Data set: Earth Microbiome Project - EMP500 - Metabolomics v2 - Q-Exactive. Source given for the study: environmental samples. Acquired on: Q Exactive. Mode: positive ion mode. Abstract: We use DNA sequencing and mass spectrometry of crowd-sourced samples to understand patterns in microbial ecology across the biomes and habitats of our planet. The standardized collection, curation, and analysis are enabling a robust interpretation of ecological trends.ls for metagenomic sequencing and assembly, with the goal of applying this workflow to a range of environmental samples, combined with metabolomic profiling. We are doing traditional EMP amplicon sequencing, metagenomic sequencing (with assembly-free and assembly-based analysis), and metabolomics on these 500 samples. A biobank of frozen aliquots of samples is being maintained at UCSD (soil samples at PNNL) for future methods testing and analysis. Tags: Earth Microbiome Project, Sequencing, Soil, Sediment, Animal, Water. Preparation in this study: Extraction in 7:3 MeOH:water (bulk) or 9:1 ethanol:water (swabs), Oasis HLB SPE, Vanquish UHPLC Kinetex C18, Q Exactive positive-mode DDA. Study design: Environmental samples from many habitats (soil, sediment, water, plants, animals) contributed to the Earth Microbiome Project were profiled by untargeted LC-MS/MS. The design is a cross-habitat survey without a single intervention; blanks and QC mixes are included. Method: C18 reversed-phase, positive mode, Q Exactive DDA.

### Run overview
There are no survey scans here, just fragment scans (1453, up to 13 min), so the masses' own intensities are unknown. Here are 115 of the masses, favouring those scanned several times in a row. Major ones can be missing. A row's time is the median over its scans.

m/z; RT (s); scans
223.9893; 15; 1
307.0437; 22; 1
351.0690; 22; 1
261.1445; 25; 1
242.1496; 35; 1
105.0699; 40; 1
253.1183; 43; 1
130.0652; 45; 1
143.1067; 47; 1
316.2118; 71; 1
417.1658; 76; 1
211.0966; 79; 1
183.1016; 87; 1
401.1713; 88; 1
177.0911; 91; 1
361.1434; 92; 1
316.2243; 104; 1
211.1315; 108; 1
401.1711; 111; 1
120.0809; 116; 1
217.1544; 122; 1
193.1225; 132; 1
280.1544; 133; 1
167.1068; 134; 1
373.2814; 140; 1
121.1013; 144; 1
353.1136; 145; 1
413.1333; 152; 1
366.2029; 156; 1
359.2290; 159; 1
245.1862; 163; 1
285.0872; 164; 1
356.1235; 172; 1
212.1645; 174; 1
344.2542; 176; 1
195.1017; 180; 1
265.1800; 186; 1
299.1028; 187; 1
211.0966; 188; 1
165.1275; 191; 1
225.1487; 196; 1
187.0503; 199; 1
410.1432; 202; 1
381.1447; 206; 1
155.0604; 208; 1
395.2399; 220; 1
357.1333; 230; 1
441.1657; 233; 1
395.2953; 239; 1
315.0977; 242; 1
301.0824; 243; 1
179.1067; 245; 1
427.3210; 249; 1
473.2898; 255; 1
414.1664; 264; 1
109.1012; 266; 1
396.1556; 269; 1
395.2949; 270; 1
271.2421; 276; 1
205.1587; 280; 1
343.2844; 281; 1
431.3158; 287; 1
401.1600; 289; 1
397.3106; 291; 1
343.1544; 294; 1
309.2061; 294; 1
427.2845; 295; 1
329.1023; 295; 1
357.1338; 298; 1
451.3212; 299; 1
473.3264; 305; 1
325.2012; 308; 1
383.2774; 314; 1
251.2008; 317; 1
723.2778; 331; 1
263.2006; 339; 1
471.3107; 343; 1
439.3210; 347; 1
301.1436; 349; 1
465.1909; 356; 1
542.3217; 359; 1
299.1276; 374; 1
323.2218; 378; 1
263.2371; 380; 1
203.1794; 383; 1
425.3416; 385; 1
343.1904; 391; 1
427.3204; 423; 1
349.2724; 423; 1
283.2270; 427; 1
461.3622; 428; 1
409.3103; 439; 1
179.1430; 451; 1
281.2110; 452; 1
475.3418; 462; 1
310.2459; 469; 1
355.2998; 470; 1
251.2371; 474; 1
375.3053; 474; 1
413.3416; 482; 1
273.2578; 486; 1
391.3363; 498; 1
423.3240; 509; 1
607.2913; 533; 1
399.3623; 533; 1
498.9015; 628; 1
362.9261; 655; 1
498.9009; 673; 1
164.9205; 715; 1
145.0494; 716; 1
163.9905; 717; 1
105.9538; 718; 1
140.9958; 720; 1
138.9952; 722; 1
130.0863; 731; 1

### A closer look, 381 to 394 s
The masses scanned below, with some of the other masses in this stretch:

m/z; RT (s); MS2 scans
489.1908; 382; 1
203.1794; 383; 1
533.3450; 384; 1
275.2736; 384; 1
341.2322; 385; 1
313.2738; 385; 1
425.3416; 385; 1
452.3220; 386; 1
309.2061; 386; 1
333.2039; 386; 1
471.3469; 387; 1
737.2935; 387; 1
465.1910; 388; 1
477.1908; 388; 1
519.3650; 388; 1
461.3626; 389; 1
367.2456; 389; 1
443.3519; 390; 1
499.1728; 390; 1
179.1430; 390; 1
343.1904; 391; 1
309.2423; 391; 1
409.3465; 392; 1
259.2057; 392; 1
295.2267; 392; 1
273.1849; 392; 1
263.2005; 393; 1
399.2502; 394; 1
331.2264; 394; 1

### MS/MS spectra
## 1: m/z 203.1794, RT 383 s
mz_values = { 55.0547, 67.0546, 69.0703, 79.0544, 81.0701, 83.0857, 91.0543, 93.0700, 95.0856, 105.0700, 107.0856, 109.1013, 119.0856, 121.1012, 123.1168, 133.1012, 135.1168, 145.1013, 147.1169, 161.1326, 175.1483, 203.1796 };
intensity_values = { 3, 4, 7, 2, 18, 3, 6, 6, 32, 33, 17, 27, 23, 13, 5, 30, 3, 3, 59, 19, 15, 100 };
Ion formula C15H23+; adduct and structure open.
Annotated peaks:
  203.1796: C15H23+ (precursor)
  175.1483: C13H19+ (loss of C2H4)
  161.1326: C12H17+ (loss of C3H6)
  123.1168: C9H15+ (loss of C6H8)
  119.0856: C9H11+ (loss of C6H12)
  109.1013: C8H13+ (loss of C7H10)
  107.0856: C8H11+ (loss of C7H12)
  105.0700: C8H9+ (loss of C7H14)
  95.0856: C7H11+
  93.0700: C7H9+
  91.0543: C7H7+
  83.0857: C6H11+
  81.0701: C6H9+
  79.0544: C6H7+
  69.0703: C5H9+
  67.0546: C5H7+
  55.0547: C4H7+

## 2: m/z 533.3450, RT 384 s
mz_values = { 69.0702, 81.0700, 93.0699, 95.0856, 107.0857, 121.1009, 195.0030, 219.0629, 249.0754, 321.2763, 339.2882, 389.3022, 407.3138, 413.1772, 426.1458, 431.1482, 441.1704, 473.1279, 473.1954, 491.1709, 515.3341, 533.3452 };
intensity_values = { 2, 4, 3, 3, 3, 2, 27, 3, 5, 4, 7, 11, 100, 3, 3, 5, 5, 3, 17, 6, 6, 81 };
Candidate ion formulas, none certain: C29H50NaO7+ 0.20.

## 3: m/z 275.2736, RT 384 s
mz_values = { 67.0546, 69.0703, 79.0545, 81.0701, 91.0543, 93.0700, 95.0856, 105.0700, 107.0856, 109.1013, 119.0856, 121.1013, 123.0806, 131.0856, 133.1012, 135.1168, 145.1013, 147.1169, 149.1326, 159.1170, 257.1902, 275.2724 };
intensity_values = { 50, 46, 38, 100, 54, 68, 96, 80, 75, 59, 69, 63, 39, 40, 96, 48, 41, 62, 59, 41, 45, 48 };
Ion formula C20H35+; adduct and structure open.
Annotated peaks:
  275.2724: C20H35+ (precursor)
  149.1326: C11H17+
  119.0856: C9H11+
  109.1013: C8H13+
  107.0856: C8H11+
  105.0700: C8H9+
  95.0856: C7H11+
  93.0700: C7H9+
  91.0543: C7H7+
  81.0701: C6H9+
  79.0545: C6H7+
  69.0703: C5H9+
  67.0546: C5H7+

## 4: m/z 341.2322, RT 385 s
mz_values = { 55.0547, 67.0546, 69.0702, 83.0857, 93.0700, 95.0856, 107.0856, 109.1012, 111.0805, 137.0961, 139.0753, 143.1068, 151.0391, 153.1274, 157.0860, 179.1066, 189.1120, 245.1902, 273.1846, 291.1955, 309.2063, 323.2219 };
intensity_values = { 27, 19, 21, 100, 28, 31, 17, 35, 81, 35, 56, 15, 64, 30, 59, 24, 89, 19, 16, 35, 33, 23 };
Ion formula C19H33O5+; adduct and structure open.
Annotated peaks:
  323.2219: C19H31O4+ (loss of H2O)
  309.2063: C18H29O4+ (loss of CH4O)
  291.1955: C18H27O3+
  273.1846: C18H25O2+
  245.1902: C17H25O+
  189.1120: C9H17O4+
  179.1066: C11H15O2+
  157.0860: C8H13O3+
  153.1274: C10H17O+
  151.0391: C8H7O3+
  143.1068: C8H15O2+
  139.0753: C8H11O2+
  137.0961: C9H13O+
  111.0805: C7H11O+
  109.1012: C8H13+
  107.0856: C8H11+
  95.0856: C7H11+
  93.0700: C7H9+
  83.0857: C6H11+
  69.0702: C5H9+
  67.0546: C5H7+
  55.0547: C4H7+

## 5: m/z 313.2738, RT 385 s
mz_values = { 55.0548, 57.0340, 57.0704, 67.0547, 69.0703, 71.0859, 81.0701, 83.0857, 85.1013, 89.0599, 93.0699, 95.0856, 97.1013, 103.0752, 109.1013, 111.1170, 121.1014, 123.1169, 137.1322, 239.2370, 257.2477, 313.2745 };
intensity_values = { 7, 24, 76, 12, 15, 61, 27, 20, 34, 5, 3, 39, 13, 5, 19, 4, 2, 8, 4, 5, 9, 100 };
Likely the lipid MG 16:0 (C19H38O4, [M+H-H2O]+).
Annotated peaks:
  313.2745: C19H37O3+ (precursor)
  257.2477: C16H33O2+ (loss of C3H4O)
  239.2370: C16H31O+ (loss of C3H6O2)
  137.1322: C10H17+
  123.1169: C9H15+
  111.1170: C8H15+
  109.1013: C8H13+
  103.0752: C5H11O2+
  97.1013: C7H13+
  95.0856: C7H11+
  85.1013: C6H13+
  83.0857: C6H11+
  81.0701: C6H9+
  71.0859: C5H11+
  69.0703: C5H9+
  67.0547: C5H7+
  57.0704: C4H9+
  57.0340: C3H5O+
  55.0548: C4H7+

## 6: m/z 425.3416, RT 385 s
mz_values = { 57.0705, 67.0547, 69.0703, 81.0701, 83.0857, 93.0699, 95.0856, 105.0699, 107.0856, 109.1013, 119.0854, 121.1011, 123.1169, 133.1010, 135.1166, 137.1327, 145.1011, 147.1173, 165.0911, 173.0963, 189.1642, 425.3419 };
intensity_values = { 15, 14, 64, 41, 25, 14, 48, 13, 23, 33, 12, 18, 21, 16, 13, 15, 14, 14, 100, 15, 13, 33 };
Ion formula C29H45O2+; adduct and structure open. Likely class: Prenol lipids.
Annotated peaks:
  425.3419: C29H45O2+ (precursor)
  189.1642: C14H21+
  173.0963: C12H13O+
  165.0911: C10H13O2+
  137.1327: C10H17+
  123.1169: C9H15+
  119.0854: C9H11+
  109.1013: C8H13+
  107.0856: C8H11+
  105.0699: C8H9+
  95.0856: C7H11+
  93.0699: C7H9+
  83.0857: C6H11+
  81.0701: C6H9+
  69.0703: C5H9+
  67.0547: C5H7+
  57.0705: C4H9+

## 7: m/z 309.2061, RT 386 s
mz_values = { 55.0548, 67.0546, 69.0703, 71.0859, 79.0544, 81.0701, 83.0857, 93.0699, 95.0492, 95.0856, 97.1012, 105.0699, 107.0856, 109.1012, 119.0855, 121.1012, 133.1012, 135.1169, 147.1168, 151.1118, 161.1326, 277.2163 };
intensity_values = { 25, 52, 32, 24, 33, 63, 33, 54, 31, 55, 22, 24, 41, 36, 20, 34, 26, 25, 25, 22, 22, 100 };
Ion formula C18H29O4+; adduct and structure open.
Annotated peaks:
  161.1326: C12H17+
  151.1118: C10H15O+
  119.0855: C9H11+
  109.1012: C8H13+
  107.0856: C8H11+
  105.0699: C8H9+
  97.1012: C7H13+
  95.0856: C7H11+
  95.0492: C6H7O+
  93.0699: C7H9+
  83.0857: C6H11+
  81.0701: C6H9+
  79.0544: C6H7+
  71.0859: C5H11+
  69.0703: C5H9+
  67.0546: C5H7+
  55.0548: C4H7+

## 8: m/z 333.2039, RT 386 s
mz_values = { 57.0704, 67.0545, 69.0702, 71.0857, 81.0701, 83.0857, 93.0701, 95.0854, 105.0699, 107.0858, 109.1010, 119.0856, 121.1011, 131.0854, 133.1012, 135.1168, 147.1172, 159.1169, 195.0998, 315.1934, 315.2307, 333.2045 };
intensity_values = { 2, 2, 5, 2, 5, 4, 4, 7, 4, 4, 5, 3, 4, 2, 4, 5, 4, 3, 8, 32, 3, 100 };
Ion C18H30NaO4+, likely [M+Na]+ of C18H30O4; structure open.
Annotated peaks:
  333.2045: C18H30NaO4+ (precursor)
  315.1934: C18H28NaO3+ (loss of H2O)
  195.0998: C9H16NaO3+
  159.1169: C12H15+
  131.0854: C10H11+
  119.0856: C9H11+
  109.1010: C8H13+
  107.0858: C8H11+
  105.0699: C8H9+
  95.0854: C7H11+
  93.0701: C7H9+
  83.0857: C6H11+
  81.0701: C6H9+
  71.0857: C5H11+
  69.0702: C5H9+
  67.0545: C5H7+
  57.0704: C4H9+

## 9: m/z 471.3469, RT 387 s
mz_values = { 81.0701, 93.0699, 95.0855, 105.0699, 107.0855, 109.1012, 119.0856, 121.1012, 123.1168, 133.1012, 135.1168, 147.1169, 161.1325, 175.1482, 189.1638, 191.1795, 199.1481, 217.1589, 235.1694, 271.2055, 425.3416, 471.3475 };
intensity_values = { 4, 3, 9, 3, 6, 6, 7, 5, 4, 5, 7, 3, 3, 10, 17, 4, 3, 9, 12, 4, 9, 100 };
[M+H]+ of C30H46O4. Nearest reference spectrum enoxolone, CC1(C(=O)O)CCC2(C)CCC3(C)C(=CC(=O)C4C5(C)CCC(O)C(C)(C)C5CCC43C)C2C1; the fit is partial, so an isomer is as likely. The spectrum does not separate it from CC1(C(=O)O)CCC2(C)CCC3(C)C(=C2C1)CC(=O)C1C2(C)CCC(O)C(C)(C)C2CCC13C. (Prenol lipids).
Annotated peaks:
  471.3475: C30H47O4+ (precursor)
  425.3416: C29H45O2+ (loss of CH2O2)
  271.2055: C19H27O+
  235.1694: C15H23O2+
  217.1589: C15H21O+
  199.1481: C15H19+
  191.1795: C14H23+
  189.1638: C14H21+
  175.1482: C13H19+
  161.1325: C12H17+
  123.1168: C9H15+
  119.0856: C9H11+
  109.1012: C8H13+
  107.0855: C8H11+
  95.0855: C7H11+
  93.0699: C7H9+
  81.0701: C6H9+

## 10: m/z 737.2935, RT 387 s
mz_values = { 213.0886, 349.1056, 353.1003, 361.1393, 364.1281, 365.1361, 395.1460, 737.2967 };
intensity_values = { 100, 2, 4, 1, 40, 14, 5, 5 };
Candidate ion formulas, none certain: C41H46NaO11+ 0.38.

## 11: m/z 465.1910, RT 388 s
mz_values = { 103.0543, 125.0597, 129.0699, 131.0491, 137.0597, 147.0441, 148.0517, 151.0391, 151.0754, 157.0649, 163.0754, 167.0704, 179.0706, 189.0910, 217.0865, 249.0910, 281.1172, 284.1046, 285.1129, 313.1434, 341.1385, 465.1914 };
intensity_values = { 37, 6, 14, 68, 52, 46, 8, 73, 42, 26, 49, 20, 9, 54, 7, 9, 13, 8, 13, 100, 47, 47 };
Ion formula C27H29O7+; adduct and structure open.
Annotated peaks:
  465.1914: C27H29O7+ (precursor)
  341.1385: C20H21O5+
  313.1434: C19H21O4+
  285.1129: C17H17O4+
  281.1172: C18H17O3+
  249.0910: C17H13O2+
  217.0865: C13H13O3+
  189.0910: C12H13O2+
  179.0706: C10H11O3+
  167.0704: C9H11O3+
  163.0754: C10H11O2+
  157.0649: C11H9O+
  151.0754: C9H11O2+
  151.0391: C8H7O3+
  147.0441: C9H7O2+
  137.0597: C8H9O2+
  131.0491: C9H7O+
  129.0699: C10H9+
  125.0597: C7H9O2+
  103.0543: C8H7+

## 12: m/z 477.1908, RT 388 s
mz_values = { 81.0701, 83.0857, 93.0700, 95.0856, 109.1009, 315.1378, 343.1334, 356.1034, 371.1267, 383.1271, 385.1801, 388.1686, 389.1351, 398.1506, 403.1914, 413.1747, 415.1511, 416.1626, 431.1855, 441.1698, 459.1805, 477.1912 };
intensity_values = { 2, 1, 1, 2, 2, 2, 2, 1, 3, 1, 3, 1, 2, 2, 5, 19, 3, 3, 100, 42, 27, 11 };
Ion formula C28H29O7+; adduct and structure open.
Annotated peaks:
  477.1912: C28H29O7+ (precursor)
  459.1805: C28H27O6+ (loss of H2O)
  441.1698: C28H25O5+ (loss of 2 H2O)
  431.1855: C27H27O5+ (loss of CH2O2)
  413.1747: C27H25O4+ (loss of CH2O2 + H2O)
  403.1914: C26H27O4+ (loss of C2H2O3)

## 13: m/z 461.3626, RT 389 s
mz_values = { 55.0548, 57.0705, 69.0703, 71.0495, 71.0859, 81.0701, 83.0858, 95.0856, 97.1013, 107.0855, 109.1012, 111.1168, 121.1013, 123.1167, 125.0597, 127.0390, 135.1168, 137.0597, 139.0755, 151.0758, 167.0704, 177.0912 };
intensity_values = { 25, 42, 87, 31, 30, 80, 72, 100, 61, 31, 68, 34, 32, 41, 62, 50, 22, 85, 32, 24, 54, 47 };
Ion formula C29H49O4+; adduct and structure open. Likely class: Prenol lipids.
Annotated peaks:
  177.0912: C11H13O2+
  167.0704: C9H11O3+
  151.0758: C9H11O2+
  139.0755: C8H11O2+
  137.0597: C8H9O2+
  127.0390: C6H7O3+
  125.0597: C7H9O2+
  123.1167: C9H15+
  111.1168: C8H15+
  109.1012: C8H13+
  107.0855: C8H11+
  97.1013: C7H13+
  95.0856: C7H11+
  83.0858: C6H11+
  81.0701: C6H9+
  71.0859: C5H11+
  71.0495: C4H7O+
  69.0703: C5H9+
  57.0705: C4H9+
  55.0548: C4H7+

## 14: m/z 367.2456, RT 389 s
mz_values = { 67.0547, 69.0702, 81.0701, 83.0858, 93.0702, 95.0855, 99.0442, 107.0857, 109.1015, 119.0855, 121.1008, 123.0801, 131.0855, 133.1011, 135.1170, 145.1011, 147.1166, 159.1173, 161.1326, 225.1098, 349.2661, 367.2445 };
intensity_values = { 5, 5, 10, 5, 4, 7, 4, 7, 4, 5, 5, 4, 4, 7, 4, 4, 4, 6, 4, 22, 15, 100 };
Ion formula C19H36NaO5+; adduct and structure open. This ion alone may not settle the call.
Annotated peaks:
  367.2445: C19H36NaO5+ (precursor)
  225.1098: C10H18NaO4+
  161.1326: C12H17+
  159.1173: C12H15+
  131.0855: C10H11+
  123.0801: C8H11O+
  119.0855: C9H11+
  109.1015: C8H13+
  107.0857: C8H11+
  99.0442: C5H7O2+
  95.0855: C7H11+
  93.0702: C7H9+
  83.0858: C6H11+
  81.0701: C6H9+
  69.0702: C5H9+
  67.0547: C5H7+

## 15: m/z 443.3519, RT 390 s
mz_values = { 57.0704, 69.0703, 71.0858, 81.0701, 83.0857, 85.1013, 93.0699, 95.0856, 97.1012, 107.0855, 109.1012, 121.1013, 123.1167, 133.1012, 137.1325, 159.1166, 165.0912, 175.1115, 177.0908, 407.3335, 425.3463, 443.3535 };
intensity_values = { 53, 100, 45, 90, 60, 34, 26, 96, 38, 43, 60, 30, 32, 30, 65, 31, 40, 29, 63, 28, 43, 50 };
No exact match. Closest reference: cholestan-6-oxo-3,5-diol (LMST01010126), CC(C)CCCC(C)C1CCC2C3CC(=O)C4(O)CC(O)CCC4(C)C3CCC12C ([M+H-H2O]+ 401.3414), shifted by +42.0106 (+C2H2O). Ion formula C29H47O3+. The link is tentative.
Annotated peaks:
  443.3535: C29H47O3+ (precursor)
  177.0908: C11H13O2+
  175.1115: C12H15O+
  159.1166: C12H15+
  123.1167: C9H15+
  109.1012: C8H13+
  107.0855: C8H11+
  97.1012: C7H13+
  95.0856: C7H11+
  93.0699: C7H9+
  83.0857: C6H11+
  81.0701: C6H9+
  71.0858: C5H11+
  69.0703: C5H9+
  57.0704: C4H9+

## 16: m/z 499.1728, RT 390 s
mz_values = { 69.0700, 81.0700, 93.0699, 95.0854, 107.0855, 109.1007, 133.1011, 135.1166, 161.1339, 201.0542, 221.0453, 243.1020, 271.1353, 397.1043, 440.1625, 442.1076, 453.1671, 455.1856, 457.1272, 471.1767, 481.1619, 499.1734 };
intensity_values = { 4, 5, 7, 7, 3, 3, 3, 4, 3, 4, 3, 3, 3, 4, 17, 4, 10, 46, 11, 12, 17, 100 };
Ion formula C28H28NaO7+; adduct and structure open. This ion alone may not settle the call.
Annotated peaks:
  499.1734: C28H28NaO7+ (precursor)
  481.1619: C28H26NaO6+ (loss of H2O)
  471.1767: C27H28NaO6+ (loss of CO)
  457.1272: C25H22NaO7+ (loss of C3H6)
  453.1671: C27H26NaO5+ (loss of CH2O2)
  440.1625: C28H24O5+•
  397.1043: C23H18NaO5+
  243.1020: C15H15O3+
  221.0453: C11H9O5+
  201.0542: C12H9O3+
  109.1007: C8H13+
  107.0855: C8H11+
  95.0854: C7H11+
  93.0699: C7H9+
  81.0700: C6H9+
  69.0700: C5H9+

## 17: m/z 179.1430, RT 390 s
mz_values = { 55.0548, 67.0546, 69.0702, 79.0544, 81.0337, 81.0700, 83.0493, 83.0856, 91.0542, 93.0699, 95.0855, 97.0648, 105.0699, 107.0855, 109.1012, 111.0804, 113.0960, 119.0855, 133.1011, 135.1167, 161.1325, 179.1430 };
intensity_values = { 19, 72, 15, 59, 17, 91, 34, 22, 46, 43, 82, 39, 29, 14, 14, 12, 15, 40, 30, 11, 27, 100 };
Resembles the [M+H-H2O]+ spectrum of FA 18:2 (m/z 263.2369); the precursor differs by -C6H12. That gives C12H19O+.
Annotated peaks:
  179.1430: C12H19O+ (precursor)
  161.1325: C12H17+ (loss of H2O)
  119.0855: C9H11+ (loss of C3H8O)
  111.0804: C7H11O+ (loss of C5H8)
  109.1012: C8H13+ (loss of C4H6O)
  107.0855: C8H11+ (loss of C4H8O)
  105.0699: C8H9+ (loss of C4H10O)
  97.0648: C6H9O+ (loss of C6H10)
  95.0855: C7H11+ (loss of C5H8O)
  93.0699: C7H9+ (loss of C5H10O)
  91.0542: C7H7+ (loss of C5H12O)
  83.0856: C6H11+ (loss of C6H8O)
  83.0493: C5H7O+ (loss of C7H12)
  81.0700: C6H9+ (loss of C6H10O)
  79.0544: C6H7+
  69.0702: C5H9+
  67.0546: C5H7+
  55.0548: C4H7+

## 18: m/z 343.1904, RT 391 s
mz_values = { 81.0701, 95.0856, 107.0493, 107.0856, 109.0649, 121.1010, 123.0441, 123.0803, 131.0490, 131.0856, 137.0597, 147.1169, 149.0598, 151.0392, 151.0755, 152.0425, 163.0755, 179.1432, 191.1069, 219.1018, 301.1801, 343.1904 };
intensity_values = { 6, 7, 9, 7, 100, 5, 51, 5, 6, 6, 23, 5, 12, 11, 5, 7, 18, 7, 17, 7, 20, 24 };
Ion formula C21H27O4+; adduct and structure open.
Annotated peaks:
  343.1904: C21H27O4+ (precursor)
  301.1801: C19H25O3+ (loss of C2H2O)
  219.1018: C13H15O3+
  191.1069: C12H15O2+
  179.1432: C12H19O+
  163.0755: C10H11O2+
  151.0755: C9H11O2+
  151.0392: C8H7O3+
  149.0598: C9H9O2+
  137.0597: C8H9O2+
  131.0856: C10H11+
  131.0490: C9H7O+
  123.0803: C8H11O+
  123.0441: C7H7O2+
  109.0649: C7H9O+
  107.0856: C8H11+
  107.0493: C7H7O+
  95.0856: C7H11+
  81.0701: C6H9+

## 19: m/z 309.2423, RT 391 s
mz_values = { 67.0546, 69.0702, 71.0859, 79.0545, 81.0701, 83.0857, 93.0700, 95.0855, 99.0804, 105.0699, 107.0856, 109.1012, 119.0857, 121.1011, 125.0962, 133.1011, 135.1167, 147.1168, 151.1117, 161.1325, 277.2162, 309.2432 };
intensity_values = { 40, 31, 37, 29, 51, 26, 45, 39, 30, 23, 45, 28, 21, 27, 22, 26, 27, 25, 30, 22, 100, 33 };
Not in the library, but it fragments like FA 18:3;O offset by +14.0157 = +CH2. Likely C19H32O3, observed as [M+H]+. Reads as one more CH2 (methylated form or homolog). The link is tentative.
Annotated peaks:
  309.2432: C19H33O3+ (precursor)
  277.2162: C18H29O2+ (loss of CH4O)
  161.1325: C12H17+
  151.1117: C10H15O+
  125.0962: C8H13O+
  119.0857: C9H11+
  109.1012: C8H13+
  107.0856: C8H11+
  105.0699: C8H9+
  99.0804: C6H11O+
  95.0855: C7H11+
  93.0700: C7H9+
  83.0857: C6H11+
  81.0701: C6H9+
  79.0545: C6H7+
  71.0859: C5H11+
  69.0702: C5H9+
  67.0546: C5H7+

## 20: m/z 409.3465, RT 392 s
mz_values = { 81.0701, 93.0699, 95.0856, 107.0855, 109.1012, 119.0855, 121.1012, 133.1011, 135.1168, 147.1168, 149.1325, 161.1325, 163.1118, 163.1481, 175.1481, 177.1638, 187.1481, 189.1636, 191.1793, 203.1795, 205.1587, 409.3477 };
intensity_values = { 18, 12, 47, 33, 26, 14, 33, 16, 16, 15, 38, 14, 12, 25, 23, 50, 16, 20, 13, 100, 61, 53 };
Level 3: related to the [M+H-H2O]+ ion of Katonic acid, CC1(C(=O)O)CCC2(C)CCC3(C)C(=CCC4C5(C)CCC(O)C(C)(C)C5CCC43C)C2C1, with -CH2O (-30.0106 Da). Ion formula C29H45O+. The link is tentative.
Annotated peaks:
  409.3477: C29H45O+ (precursor)
  205.1587: C14H21O+
  203.1795: C15H23+
  191.1793: C14H23+
  189.1636: C14H21+
  187.1481: C14H19+
  177.1638: C13H21+
  175.1481: C13H19+
  163.1481: C12H19+
  161.1325: C12H17+
  149.1325: C11H17+
  119.0855: C9H11+
  109.1012: C8H13+
  107.0855: C8H11+
  95.0856: C7H11+
  93.0699: C7H9+
  81.0701: C6H9+

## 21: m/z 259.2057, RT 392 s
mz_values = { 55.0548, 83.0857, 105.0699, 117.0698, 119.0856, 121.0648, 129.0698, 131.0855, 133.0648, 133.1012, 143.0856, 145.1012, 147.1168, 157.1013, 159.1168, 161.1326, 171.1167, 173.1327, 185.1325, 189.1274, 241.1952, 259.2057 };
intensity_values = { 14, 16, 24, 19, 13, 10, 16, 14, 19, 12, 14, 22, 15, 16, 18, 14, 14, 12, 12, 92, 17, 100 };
Ion formula C18H27O+; adduct and structure open.
Annotated peaks:
  259.2057: C18H27O+ (precursor)
  241.1952: C18H25+ (loss of H2O)
  189.1274: C13H17O+ (loss of C5H10)
  185.1325: C14H17+ (loss of C4H10O)
  173.1327: C13H17+ (loss of C5H10O)
  171.1167: C13H15+ (loss of C5H12O)
  161.1326: C12H17+ (loss of C6H10O)
  159.1168: C12H15+
  157.1013: C12H13+
  143.0856: C11H11+
  133.0648: C9H9O+
  131.0855: C10H11+
  129.0698: C10H9+
  121.0648: C8H9O+
  119.0856: C9H11+
  117.0698: C9H9+
  105.0699: C8H9+
  83.0857: C6H11+
  55.0548: C4H7+

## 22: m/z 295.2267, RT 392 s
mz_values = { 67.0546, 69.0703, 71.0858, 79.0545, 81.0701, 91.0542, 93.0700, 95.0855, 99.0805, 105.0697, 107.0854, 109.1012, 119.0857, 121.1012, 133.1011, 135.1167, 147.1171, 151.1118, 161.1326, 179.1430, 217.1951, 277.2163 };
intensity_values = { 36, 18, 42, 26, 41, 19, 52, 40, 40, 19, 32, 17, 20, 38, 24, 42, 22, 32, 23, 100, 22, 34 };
Lipid FA 18:3;O (C18H30O3, [M+H]+), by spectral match.
Annotated peaks:
  277.2163: C18H29O2+ (loss of H2O)
  179.1430: C12H19O+
  161.1326: C12H17+
  151.1118: C10H15O+
  119.0857: C9H11+
  109.1012: C8H13+
  107.0854: C8H11+
  105.0697: C8H9+
  99.0805: C6H11O+
  95.0855: C7H11+
  93.0700: C7H9+
  91.0542: C7H7+
  81.0701: C6H9+
  79.0545: C6H7+
  71.0858: C5H11+
  69.0703: C5H9+
  67.0546: C5H7+

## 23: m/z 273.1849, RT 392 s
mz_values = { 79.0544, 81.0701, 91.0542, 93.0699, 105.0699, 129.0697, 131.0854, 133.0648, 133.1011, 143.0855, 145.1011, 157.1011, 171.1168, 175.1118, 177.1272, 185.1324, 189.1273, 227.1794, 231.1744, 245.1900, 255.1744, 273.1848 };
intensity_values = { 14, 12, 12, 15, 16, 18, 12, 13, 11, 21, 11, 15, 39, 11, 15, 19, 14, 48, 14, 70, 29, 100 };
Ion formula C18H25O2+; adduct and structure open.
Annotated peaks:
  273.1848: C18H25O2+ (precursor)
  255.1744: C18H23O+ (loss of H2O)
  245.1900: C17H25O+ (loss of CO)
  231.1744: C16H23O+ (loss of C2H2O)
  227.1794: C17H23+ (loss of CH2O2)
  189.1273: C13H17O+ (loss of C5H8O)
  185.1324: C14H17+ (loss of C4H8O2)
  177.1272: C12H17O+ (loss of C6H8O)
  175.1118: C12H15O+ (loss of C6H10O)
  171.1168: C13H15+
  157.1011: C12H13+
  143.0855: C11H11+
  133.0648: C9H9O+
  131.0854: C10H11+
  129.0697: C10H9+
  105.0699: C8H9+
  93.0699: C7H9+
  91.0542: C7H7+
  81.0701: C6H9+
  79.0544: C6H7+

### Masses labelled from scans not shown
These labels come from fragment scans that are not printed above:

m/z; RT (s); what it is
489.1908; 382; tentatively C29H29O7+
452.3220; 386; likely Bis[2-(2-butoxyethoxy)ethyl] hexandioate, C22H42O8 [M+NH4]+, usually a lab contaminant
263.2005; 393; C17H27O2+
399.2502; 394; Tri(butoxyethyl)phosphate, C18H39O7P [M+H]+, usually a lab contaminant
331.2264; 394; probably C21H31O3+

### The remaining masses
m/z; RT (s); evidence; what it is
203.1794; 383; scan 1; C15H23+
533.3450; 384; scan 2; no label
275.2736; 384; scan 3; C20H35+
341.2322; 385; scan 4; C19H33O5+
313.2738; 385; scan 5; likely MG 16:0, C19H38O4 [M+H-H2O]+
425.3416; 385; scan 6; C29H45O2+
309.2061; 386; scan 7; C18H29O4+
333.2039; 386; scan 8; probably C18H30O4 [M+Na]+
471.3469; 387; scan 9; tentatively enoxolone or an isomer, C30H46O4 [M+H]+
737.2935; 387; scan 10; no label
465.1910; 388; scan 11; C27H29O7+
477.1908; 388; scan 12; C28H29O7+
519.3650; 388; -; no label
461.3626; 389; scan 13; C29H49O4+
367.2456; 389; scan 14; probably C19H36NaO5+
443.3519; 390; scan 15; C29H47O3+
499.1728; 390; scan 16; probably C28H28NaO7+
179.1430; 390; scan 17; C12H19O+
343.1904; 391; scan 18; C21H27O4+
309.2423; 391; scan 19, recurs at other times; probably C19H32O3 [M+H]+ (perhaps background, or a peak's tail)
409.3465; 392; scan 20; C29H45O+
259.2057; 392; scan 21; C18H27O+
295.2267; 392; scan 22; putatively FA 18:3;O, C18H30O3 [M+H]+
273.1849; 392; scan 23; C18H25O2+